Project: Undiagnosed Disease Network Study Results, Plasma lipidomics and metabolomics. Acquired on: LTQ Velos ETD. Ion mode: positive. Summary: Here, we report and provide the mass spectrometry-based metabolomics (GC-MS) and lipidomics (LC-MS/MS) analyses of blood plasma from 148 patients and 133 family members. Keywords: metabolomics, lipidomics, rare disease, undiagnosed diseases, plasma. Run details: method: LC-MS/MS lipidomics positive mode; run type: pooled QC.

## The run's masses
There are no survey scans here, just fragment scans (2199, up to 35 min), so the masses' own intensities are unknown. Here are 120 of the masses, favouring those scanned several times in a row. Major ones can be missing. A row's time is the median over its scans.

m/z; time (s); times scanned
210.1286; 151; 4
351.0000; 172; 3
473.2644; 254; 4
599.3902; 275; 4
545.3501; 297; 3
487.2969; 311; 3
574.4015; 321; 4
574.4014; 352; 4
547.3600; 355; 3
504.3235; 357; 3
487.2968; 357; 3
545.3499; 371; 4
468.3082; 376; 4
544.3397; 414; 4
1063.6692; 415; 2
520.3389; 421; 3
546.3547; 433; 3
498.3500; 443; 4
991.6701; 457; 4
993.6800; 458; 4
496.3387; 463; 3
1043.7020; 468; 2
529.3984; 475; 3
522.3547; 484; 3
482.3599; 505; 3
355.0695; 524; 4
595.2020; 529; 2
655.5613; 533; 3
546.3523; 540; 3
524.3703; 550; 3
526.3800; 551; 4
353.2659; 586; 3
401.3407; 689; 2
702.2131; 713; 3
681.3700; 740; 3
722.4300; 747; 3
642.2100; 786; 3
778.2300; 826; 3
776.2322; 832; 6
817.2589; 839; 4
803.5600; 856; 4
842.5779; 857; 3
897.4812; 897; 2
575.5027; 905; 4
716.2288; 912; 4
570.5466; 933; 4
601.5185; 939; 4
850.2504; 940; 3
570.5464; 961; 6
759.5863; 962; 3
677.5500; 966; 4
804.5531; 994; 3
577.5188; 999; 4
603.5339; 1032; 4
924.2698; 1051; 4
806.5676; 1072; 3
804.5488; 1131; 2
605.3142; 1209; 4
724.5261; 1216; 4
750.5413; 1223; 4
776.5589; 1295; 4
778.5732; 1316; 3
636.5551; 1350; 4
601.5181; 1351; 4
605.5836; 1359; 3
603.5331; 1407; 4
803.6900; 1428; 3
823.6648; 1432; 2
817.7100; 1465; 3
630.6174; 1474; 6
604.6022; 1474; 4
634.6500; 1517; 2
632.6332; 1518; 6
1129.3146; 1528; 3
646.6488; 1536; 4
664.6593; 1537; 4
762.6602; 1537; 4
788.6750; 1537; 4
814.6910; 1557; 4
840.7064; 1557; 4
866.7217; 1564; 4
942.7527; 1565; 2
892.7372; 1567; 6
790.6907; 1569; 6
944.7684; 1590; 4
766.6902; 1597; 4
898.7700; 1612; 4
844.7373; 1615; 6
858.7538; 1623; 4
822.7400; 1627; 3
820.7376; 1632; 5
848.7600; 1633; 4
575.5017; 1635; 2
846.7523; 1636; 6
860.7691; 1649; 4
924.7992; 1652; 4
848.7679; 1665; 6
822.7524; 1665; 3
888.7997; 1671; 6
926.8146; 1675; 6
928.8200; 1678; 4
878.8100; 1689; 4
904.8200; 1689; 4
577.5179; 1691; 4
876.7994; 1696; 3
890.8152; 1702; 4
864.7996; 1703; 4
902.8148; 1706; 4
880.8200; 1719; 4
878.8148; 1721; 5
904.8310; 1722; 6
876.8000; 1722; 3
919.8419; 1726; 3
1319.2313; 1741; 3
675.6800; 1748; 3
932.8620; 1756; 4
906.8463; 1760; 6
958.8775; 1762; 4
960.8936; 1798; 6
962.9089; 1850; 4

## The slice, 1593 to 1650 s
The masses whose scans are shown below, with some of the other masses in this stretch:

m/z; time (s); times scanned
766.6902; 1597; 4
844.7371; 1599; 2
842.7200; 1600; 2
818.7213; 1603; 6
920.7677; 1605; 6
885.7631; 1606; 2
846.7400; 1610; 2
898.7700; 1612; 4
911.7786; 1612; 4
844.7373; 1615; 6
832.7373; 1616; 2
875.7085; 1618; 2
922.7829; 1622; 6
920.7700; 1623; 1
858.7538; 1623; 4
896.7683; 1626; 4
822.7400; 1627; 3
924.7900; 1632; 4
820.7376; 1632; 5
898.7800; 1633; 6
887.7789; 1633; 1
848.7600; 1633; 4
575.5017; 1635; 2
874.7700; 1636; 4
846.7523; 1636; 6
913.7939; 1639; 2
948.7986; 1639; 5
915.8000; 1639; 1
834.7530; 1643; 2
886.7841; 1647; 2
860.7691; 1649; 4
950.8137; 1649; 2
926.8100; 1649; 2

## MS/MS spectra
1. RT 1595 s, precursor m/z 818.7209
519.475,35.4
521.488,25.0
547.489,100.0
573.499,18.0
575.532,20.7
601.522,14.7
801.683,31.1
Ion formula probably C51H96NO6+.

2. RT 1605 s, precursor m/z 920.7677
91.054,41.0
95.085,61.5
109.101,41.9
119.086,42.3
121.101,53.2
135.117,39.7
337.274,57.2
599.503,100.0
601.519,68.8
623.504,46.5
Fragments: 601.519 C39H69O4+, 599.503 C39H67O4+. [M+NH4]+ of TG 56:8, C59H98O6 (rule-based lipid annotation). Only the total of carbons and double bonds is known.

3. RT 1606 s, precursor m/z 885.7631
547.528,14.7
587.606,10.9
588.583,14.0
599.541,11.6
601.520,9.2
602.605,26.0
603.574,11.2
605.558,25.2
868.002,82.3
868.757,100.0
Ion formula probably C55H101N2O6+. Another ion of the same compound would help confirm this.

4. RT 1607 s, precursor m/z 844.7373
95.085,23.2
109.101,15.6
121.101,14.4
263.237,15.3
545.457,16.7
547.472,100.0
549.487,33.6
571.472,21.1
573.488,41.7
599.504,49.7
Fragment formulas: 599.504 C39H67O4+, 573.488 C37H65O4+, 547.472 C35H63O4+. Lipid: TG 50:4 (C53H94O6, [M+NH4]+).

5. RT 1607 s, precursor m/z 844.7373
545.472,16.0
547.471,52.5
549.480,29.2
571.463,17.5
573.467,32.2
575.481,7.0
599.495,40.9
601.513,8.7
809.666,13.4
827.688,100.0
Ion formula C53H98NO6+; adduct and structure open. Some main peaks are unassigned, so the spectrum may be mixed.

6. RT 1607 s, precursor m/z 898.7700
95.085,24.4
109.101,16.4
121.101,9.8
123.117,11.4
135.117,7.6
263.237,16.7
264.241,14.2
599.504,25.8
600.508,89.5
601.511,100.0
Low-mass fragments fit 135.117 C10H15+, 123.117 C9H15+, 121.101 C9H13+, 109.101 C8H13+, 95.085 C7H11+.

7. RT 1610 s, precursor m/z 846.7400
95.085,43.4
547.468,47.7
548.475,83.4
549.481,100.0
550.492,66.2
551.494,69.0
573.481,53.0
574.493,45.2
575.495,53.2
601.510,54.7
Ion formula probably C53H98NO6+. The selected precursor is its M+2 isotope peak.

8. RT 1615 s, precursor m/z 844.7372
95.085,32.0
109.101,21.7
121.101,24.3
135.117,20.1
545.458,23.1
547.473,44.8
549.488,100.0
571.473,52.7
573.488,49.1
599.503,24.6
Fragment formulas: 571.473 C37H63O4+, 549.488 C35H65O4+. [M+NH4]+ of TG 50:4, C53H94O6 (rule-based lipid annotation). Sum composition; the individual chains are not resolved.

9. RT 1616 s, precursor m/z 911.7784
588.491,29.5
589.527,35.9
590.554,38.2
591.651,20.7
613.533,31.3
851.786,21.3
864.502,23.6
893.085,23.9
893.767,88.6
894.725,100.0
Ion formula probably C57H103N2O6+. Another ion of the same compound would help confirm this.

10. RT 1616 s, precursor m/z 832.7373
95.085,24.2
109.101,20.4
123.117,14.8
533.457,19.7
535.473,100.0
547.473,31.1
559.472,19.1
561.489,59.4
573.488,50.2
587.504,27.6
Assigned ions: 573.488 C37H65O4+, 561.489 C36H65O4+, 547.473 C35H63O4+, 535.473 C34H63O4+. [M+NH4]+ of TG 49:3, C52H94O6 (rule-based lipid annotation).

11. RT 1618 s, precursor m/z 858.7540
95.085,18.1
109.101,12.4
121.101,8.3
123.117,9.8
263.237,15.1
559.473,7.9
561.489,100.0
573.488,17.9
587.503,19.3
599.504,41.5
Peaks explained: 599.504 C39H67O4+, 561.489 C36H65O4+. Lipid: TG 51:4 (C54H96O6, [M+NH4]+). Sum composition; the individual chains are not resolved.

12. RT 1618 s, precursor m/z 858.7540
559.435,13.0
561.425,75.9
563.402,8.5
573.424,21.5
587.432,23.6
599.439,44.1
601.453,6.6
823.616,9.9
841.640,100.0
Ion formula C54H100NO6+; adduct and structure open. This scan alone may not settle the call. Some main peaks are unassigned, so the spectrum may be mixed.

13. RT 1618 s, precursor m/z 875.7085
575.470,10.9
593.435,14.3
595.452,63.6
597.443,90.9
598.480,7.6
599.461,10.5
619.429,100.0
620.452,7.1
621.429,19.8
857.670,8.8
Ion formula C55H96NaO6+; adduct and structure open. This scan alone may not settle the call.

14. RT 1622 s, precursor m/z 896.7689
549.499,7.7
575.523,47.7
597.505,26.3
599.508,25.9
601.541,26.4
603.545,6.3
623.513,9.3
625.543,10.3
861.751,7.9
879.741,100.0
Peaks explained: 879.741 C57H99O6+, 601.541 C36H73O6+, 575.523 C34H71O6+. triacylglycerol; TG 54:6; C57H98O6; [M+NH4]+.

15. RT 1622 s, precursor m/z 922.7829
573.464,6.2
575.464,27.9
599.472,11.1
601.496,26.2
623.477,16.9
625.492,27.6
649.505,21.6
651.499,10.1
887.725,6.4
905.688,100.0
Ion formula C59H104NO6+; adduct and structure open. This scan alone may not settle the call. Some main peaks are unassigned, so the spectrum may be mixed.

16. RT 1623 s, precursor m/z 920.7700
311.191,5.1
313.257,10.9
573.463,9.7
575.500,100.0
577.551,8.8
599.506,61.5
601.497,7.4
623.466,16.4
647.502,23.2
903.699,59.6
Fragment formulas: 647.502 C43H67O4+, 623.466 C40H63O5+, 601.497 C42H65O2+, 599.506 C39H67O4+. Lipid: TG 56:8 (C59H98O6, [M+NH4]+).

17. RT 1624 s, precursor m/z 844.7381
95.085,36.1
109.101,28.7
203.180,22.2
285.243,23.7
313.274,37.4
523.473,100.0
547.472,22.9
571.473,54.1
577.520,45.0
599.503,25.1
Assigned ions: 577.520 C37H69O4+, 571.473 C37H63O4+, 523.473 C33H63O4+, 313.274 C19H37O3+, 109.101 C8H13+, 95.085 C7H11+. triacylglycerol; TG 50:4; C53H94O6; [M+NH4]+. Only the total of carbons and double bonds is known.

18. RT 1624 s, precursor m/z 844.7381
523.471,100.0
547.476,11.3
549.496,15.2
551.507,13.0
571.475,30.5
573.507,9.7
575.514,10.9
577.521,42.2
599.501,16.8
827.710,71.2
Level 3: TG 50:4 | C53H94O6 | [M+NH4]+.

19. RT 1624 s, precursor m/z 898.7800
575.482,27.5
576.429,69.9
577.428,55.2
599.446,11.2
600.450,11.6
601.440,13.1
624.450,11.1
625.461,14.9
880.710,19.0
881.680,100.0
Ion formula probably C57H104NO6+. This scan alone may not settle the call. Some main peaks are unassigned, so the spectrum may be mixed.

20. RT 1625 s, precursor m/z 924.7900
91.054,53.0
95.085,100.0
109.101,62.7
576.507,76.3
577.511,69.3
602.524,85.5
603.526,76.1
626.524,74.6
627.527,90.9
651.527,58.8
Ion formula probably C59H104NO6+.

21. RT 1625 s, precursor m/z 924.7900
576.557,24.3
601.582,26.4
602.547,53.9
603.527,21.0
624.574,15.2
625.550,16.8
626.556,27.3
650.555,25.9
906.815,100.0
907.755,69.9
Ion formula probably C59H104NO6+. The selected precursor is its M+2 isotope peak.

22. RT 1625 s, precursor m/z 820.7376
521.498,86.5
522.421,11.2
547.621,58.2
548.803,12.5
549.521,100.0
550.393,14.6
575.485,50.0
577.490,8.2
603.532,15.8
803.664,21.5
Ion formula C51H98NO6+; adduct and structure open. This scan alone may not settle the call.

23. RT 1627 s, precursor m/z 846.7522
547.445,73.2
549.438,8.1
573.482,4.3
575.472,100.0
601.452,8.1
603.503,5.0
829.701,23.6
Ion formula probably C53H100NO6+. This scan alone may not settle the call.

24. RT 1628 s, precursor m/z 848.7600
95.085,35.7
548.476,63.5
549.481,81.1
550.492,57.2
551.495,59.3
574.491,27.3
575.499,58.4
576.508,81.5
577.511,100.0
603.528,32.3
Ion formula C53H100NO6+; adduct and structure open. The selected precursor is its M+2 isotope peak.

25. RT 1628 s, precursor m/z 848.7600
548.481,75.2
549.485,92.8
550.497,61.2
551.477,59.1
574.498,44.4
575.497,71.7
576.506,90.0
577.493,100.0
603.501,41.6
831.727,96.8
Ion formula C53H100NO6+; adduct and structure open. The selected precursor is its M+2 isotope peak.

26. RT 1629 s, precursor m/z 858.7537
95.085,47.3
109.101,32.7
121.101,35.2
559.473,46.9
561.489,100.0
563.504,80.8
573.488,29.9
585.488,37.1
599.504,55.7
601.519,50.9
Peaks explained: 563.504 C36H67O4+, 561.489 C36H65O4+. [M+NH4]+ of TG 51:4, C54H96O6 (rule-based lipid annotation). Sum composition; the individual chains are not resolved.

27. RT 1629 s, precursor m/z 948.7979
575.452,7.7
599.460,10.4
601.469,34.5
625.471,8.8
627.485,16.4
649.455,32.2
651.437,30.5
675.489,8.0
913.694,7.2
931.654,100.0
Ion formula probably C61H106NO6+. This scan alone may not settle the call. Some main peaks are unassigned, so the spectrum may be mixed.

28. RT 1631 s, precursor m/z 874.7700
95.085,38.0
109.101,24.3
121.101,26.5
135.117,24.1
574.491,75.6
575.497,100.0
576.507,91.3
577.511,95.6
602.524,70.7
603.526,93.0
Low-mass fragments fit 135.117 C10H15+, 121.101 C9H13+, 109.101 C8H13+, 95.085 C7H11+.

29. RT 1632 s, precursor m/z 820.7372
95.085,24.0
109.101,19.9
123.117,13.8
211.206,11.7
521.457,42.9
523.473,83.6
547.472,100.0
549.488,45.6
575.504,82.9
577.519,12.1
Assigned ions: 575.504 C37H67O4+, 547.472 C35H63O4+, 523.473 C33H63O4+. [M+NH4]+ of TG 48:2, C51H94O6 (rule-based lipid annotation).

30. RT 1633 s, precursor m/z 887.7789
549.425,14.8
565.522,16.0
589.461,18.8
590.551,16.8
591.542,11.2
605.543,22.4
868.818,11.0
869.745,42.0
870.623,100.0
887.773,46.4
Ion formula probably C55H103N2O6+. Another ion of the same compound would help confirm this.

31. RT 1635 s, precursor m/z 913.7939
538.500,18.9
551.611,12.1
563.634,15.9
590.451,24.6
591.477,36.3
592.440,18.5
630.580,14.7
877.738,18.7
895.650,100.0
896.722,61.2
Ion formula probably C57H105N2O6+. Another ion of the same compound would help confirm this.

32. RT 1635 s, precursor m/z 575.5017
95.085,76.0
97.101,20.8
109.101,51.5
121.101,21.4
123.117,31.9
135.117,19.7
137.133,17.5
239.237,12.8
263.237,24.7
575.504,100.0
Fragment formulas: 123.117 C9H15+, 109.101 C8H13+, 95.085 C7H11+. Ion C37H67O4+, likely [M+H-H2O]+ of C37H68O5; structure open. Confidence 0.95.

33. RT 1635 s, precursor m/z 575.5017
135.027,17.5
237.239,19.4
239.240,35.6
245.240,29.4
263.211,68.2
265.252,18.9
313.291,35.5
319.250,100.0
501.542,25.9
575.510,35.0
Ion formula C37H67O4+; adduct and structure open. This scan alone may not settle the call. Some main peaks are unassigned, so the spectrum may be mixed.

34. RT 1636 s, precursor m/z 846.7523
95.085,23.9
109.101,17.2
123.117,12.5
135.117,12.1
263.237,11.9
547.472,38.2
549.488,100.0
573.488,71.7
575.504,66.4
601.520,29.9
Assigned product ions: 573.488 C37H65O4+, 549.488 C35H65O4+. [M+NH4]+ of TG 50:3, C53H96O6 (rule-based lipid annotation). Only the total of carbons and double bonds is known.

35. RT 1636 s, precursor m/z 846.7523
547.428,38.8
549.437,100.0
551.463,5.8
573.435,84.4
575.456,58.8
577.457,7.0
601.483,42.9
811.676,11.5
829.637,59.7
Ion formula probably C53H100NO6+. Some main peaks are unassigned, so the spectrum may be mixed.

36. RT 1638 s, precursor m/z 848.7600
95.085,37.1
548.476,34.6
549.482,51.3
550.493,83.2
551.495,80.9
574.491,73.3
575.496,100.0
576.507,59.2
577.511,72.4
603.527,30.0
Ion formula C53H100NO6+; adduct and structure open. The selected precursor is its M+2 isotope peak.

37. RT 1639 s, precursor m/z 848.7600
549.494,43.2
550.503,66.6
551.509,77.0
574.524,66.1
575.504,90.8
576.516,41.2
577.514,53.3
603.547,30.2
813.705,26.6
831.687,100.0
Ion formula C53H100NO6+; adduct and structure open. The selected precursor is its M+2 isotope peak.

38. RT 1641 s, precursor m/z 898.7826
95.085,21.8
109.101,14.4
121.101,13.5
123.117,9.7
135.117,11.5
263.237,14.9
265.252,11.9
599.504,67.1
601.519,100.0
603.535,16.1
Fragment formulas: 603.535 C39H71O4+, 601.519 C39H69O4+, 599.504 C39H67O4+, 263.237 C18H31O+, 109.101 C8H13+, 95.085 C7H11+. Lipid: TG 54:5 (C57H100O6, [M+NH4]+).

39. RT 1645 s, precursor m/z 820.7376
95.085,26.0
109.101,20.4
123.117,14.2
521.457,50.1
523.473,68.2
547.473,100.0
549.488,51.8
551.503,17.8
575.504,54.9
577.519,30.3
Peaks explained: 575.504 C37H67O4+, 547.473 C35H63O4+, 523.473 C33H63O4+. Level 3: TG 48:2 | C51H94O6 | [M+NH4]+.

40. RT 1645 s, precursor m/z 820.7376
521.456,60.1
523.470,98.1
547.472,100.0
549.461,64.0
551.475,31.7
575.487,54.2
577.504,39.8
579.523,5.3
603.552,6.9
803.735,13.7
Fragment formulas: 547.472 C35H63O4+, 523.470 C33H63O4+, 521.456 C33H61O4+. Ion formula C51H98NO6+; adduct and structure open. Confidence 0.95.

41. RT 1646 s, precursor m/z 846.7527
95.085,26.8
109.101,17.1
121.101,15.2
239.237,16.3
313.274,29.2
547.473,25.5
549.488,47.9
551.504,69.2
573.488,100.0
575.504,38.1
Fragment formulas: 575.504 C37H67O4+, 573.488 C37H65O4+, 551.504 C35H67O4+, 549.488 C35H65O4+. Level 3: TG 50:3 | C53H96O6 | [M+NH4]+.

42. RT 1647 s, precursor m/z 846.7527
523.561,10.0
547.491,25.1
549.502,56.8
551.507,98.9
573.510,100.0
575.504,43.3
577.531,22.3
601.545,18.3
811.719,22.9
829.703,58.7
Ion formula probably C53H100NO6+.

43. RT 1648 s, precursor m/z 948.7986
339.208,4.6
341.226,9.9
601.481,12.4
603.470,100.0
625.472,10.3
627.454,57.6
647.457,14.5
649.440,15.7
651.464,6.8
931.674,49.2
Ion formula C61H106NO6+; adduct and structure open. This scan alone may not settle the call.

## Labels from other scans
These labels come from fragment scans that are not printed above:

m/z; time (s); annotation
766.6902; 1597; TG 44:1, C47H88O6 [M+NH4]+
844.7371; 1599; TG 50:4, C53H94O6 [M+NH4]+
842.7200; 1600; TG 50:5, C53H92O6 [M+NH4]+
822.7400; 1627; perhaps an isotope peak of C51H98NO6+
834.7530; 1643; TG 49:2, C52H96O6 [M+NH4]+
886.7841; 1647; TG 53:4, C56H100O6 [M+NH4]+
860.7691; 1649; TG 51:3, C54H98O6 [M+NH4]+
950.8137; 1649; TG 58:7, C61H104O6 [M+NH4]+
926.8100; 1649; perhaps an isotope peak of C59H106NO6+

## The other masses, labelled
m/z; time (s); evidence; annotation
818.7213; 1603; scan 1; tentatively C51H96NO6+
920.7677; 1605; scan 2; TG 56:8, C59H98O6 [M+NH4]+
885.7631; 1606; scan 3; tentatively C55H101N2O6+
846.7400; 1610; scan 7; perhaps an isotope peak of C53H98NO6+
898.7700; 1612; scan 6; unknown
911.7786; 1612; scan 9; tentatively C57H103N2O6+
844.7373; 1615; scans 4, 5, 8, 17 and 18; TG 50:4, C53H94O6 [M+NH4]+
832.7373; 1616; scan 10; TG 49:3, C52H94O6 [M+NH4]+
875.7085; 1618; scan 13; probably C55H96NaO6+
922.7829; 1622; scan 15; probably C59H104NO6+ (the spectrum may be mixed)
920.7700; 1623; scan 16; TG 56:8, C59H98O6 [M+NH4]+
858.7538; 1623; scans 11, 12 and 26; TG 51:4, C54H96O6 [M+NH4]+
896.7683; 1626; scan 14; TG 54:6, C57H98O6 [M+NH4]+
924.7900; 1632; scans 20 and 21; perhaps an isotope peak of C59H104NO6+
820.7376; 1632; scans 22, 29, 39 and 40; TG 48:2, C51H94O6 [M+NH4]+
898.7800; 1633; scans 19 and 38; TG 54:5, C57H100O6 [M+NH4]+
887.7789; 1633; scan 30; tentatively C55H103N2O6+
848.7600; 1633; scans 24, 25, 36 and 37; perhaps an isotope peak of C53H100NO6+
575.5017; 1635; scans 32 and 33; probably C37H68O5 [M+H-H2O]+
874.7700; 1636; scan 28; unknown
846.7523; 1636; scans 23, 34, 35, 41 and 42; TG 50:3, C53H96O6 [M+NH4]+
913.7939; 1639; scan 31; tentatively C57H105N2O6+
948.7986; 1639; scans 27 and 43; tentatively C61H106NO6+ (the spectrum may be mixed)
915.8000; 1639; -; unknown